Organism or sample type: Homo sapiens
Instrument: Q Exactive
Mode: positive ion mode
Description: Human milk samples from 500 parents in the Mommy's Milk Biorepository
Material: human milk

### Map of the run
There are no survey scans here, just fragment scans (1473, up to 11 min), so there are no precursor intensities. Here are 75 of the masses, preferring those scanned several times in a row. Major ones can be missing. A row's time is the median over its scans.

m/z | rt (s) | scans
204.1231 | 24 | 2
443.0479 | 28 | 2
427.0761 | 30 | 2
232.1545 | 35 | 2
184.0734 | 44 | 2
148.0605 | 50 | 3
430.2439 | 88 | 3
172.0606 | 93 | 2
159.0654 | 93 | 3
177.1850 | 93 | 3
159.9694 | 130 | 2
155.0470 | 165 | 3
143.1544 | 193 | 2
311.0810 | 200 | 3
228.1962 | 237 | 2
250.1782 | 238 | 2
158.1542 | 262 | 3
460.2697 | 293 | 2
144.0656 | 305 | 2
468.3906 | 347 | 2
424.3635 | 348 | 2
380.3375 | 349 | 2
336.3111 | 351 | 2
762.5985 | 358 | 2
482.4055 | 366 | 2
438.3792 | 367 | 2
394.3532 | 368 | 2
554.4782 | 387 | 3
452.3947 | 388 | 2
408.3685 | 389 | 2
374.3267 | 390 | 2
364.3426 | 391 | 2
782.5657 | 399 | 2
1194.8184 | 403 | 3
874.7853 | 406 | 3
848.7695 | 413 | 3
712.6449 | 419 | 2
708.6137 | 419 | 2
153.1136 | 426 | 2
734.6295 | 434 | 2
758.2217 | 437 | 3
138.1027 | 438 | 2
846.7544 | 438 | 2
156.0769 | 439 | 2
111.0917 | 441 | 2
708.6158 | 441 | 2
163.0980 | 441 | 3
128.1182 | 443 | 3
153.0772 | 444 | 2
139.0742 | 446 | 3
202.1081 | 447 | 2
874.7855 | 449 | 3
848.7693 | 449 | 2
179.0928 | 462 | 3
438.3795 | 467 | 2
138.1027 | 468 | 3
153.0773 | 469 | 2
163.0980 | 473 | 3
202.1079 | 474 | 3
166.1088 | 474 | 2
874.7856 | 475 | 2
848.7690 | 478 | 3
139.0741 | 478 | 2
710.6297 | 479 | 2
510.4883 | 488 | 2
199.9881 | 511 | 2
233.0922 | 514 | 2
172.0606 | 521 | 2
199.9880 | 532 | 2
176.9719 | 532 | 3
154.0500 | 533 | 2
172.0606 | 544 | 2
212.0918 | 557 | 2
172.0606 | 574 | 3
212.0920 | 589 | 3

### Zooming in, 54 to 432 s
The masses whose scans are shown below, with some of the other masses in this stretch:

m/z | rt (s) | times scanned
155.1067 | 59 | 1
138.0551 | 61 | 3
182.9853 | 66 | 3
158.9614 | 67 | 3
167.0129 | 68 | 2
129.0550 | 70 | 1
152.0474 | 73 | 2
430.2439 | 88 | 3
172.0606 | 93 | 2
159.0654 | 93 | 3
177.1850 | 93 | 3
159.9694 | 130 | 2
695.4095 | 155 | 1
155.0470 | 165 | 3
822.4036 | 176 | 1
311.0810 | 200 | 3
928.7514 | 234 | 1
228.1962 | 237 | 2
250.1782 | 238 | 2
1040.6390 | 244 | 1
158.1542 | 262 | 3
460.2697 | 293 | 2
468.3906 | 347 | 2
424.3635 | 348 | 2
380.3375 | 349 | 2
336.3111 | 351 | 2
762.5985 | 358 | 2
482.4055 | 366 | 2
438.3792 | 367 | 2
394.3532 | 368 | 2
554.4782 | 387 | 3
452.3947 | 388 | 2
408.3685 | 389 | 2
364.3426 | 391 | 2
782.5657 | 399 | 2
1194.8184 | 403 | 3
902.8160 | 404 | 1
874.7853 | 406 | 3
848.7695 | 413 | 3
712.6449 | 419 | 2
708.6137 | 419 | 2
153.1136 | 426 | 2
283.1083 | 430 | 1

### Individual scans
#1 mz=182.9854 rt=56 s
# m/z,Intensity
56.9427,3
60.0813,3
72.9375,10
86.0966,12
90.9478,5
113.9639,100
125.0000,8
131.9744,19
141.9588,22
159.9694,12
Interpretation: Reads as inorganic or metal-containing ion. (p = 0.80)

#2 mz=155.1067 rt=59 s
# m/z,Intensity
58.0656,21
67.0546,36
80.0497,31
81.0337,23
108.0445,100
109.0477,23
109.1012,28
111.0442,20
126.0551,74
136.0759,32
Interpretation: Precursor loses CH2O2 to 109.1012. Ion C9H15O2+, likely [M+H]+ of C9H14O2; structure open. Some main peaks are unassigned, so the spectrum may be mixed.

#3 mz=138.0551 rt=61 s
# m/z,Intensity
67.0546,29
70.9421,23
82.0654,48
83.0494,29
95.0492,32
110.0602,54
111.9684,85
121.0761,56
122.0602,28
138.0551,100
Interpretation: Precursor loses CO to 110.0602, HNCO to 95.0492. Ion formula C7H8NO2+; adduct and structure open.

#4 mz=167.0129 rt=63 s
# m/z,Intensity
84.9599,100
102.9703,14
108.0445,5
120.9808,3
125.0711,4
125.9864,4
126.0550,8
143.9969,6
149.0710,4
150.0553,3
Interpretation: Probably not a sample metabolite as such: calcium adduct ion, CaC5H7N2O2+. (p = 0.65)

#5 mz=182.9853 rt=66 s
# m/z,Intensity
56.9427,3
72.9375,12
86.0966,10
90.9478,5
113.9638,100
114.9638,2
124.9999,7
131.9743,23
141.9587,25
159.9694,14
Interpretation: Reads as inorganic or metal-containing ion. (p = 0.80)

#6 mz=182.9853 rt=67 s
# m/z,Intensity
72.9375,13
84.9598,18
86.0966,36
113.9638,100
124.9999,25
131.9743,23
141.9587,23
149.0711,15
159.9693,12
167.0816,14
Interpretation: Probably not a sample metabolite as such: iron adduct ion, FeC5H7N2O2+. (p = 0.72)

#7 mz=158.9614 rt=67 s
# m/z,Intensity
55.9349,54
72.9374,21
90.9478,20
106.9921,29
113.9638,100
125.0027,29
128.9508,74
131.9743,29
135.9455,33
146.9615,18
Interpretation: Reads as salt cluster ion. (p = 0.80)

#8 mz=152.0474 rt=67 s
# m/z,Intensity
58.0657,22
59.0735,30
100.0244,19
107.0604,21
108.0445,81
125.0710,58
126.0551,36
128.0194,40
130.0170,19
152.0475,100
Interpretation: Ion formula probably C6H11KNO+. Another ion of the same compound would help confirm this. Some main peaks are unassigned, so the spectrum may be mixed.

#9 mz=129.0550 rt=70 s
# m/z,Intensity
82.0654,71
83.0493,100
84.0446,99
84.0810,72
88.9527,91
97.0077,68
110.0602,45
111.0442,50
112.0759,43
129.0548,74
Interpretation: Precursor loses H2O to 111.0442, CH2O2 to 83.0493. Small ions: 111.0442 C6H7O2+, 84.0446 C4H6NO+, 83.0493 C5H7O+.

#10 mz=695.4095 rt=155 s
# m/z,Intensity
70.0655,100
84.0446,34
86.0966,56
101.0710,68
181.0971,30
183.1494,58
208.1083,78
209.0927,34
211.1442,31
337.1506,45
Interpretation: Small ions: 101.0710 C4H9N2O+, 86.0966 C5H12N+, 84.0446 C4H6NO+, 70.0655 C4H8N+.

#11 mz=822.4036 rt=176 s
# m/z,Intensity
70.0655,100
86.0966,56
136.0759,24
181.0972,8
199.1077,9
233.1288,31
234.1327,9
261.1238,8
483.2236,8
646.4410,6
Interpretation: Small ions: 136.0759 C8H10NO+, 86.0966 C5H12N+, 70.0655 C4H8N+.

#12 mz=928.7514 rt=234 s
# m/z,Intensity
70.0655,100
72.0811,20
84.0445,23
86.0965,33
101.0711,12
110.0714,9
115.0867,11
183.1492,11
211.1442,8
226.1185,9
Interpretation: Small ions: 101.0711 C4H9N2O+, 86.0965 C5H12N+, 84.0445 C4H6NO+, 72.0811 C4H10N+, 70.0655 C4H8N+.

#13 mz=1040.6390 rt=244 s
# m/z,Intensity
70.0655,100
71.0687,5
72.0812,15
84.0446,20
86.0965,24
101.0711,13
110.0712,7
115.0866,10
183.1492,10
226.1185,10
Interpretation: Small ions: 101.0711 C4H9N2O+, 86.0965 C5H12N+, 84.0446 C4H6NO+, 72.0812 C4H10N+, 70.0655 C4H8N+.

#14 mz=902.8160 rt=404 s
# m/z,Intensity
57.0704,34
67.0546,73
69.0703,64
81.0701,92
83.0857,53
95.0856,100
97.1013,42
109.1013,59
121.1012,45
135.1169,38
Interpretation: Ion formula probably C57H108NO6+.

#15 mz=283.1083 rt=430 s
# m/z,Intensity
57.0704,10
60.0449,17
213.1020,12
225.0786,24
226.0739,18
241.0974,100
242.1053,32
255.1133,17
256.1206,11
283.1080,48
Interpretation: Precursor loses CO to 255.1133, C2H2O to 241.0974. Tentative formulas, best first: C16H15N2O3+ 0.62. Top candidate: [M+H]+ of C16H14N2O3. If C16H15N2O3+: assigned ions: 255.1133 C15H15N2O2+, 241.0974 C14H13N2O2+, 213.1020 C13H13N2O+, 60.0449 C2H6NO+.

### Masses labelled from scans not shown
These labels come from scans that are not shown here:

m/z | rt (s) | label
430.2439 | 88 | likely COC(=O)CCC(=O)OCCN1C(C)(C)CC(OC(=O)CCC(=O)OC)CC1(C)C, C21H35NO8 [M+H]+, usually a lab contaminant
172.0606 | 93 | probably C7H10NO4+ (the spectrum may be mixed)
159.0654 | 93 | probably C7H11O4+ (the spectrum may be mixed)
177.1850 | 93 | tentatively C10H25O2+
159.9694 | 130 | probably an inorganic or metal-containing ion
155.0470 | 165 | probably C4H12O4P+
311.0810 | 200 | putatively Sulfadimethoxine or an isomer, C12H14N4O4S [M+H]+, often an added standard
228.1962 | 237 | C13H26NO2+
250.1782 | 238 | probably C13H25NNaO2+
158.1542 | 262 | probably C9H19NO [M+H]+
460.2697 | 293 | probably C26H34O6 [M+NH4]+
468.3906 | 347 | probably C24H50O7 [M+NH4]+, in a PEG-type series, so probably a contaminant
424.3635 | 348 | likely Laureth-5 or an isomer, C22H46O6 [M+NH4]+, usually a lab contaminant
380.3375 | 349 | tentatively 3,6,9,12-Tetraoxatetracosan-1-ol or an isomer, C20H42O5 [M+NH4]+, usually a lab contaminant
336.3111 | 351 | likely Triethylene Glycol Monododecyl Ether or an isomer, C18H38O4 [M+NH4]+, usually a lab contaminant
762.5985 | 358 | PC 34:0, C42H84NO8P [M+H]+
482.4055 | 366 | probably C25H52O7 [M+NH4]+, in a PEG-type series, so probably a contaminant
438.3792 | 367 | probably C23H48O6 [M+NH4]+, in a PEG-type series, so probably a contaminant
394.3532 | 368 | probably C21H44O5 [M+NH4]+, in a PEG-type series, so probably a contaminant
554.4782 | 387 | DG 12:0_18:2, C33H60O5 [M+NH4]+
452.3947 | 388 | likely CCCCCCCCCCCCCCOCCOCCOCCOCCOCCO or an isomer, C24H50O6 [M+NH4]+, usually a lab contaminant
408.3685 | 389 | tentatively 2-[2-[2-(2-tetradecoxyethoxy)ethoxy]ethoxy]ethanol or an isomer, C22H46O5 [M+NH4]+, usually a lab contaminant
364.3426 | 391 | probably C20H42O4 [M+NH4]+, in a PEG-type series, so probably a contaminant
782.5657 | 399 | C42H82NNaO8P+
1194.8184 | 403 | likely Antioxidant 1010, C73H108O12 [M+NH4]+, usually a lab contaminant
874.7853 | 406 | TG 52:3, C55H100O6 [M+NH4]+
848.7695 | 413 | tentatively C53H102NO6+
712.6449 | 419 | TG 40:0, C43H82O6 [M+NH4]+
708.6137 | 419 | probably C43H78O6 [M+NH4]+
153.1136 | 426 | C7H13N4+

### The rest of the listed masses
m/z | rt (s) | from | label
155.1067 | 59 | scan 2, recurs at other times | probably C9H14O2 [M+H]+ (the spectrum may be mixed) (perhaps background, or a peak's tail)
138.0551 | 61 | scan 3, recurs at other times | probably C7H8NO2+ (perhaps background, or a peak's tail)
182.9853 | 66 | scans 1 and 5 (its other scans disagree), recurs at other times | probably an inorganic or metal-containing ion (perhaps background, or a peak's tail)
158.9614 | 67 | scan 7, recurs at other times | probably a salt cluster ion (perhaps background, or a peak's tail)
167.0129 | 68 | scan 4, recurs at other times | probably a calcium adduct ion (perhaps background, or a peak's tail)
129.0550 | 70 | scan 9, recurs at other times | no label (perhaps background, or a peak's tail)
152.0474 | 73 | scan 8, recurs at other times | tentatively C6H11KNO+ (the spectrum may be mixed) (perhaps background, or a peak's tail)
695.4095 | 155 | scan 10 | no label
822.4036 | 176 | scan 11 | no label
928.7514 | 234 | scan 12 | no label
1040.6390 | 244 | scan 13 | no label
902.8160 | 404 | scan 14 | tentatively C57H108NO6+
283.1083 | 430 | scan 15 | no label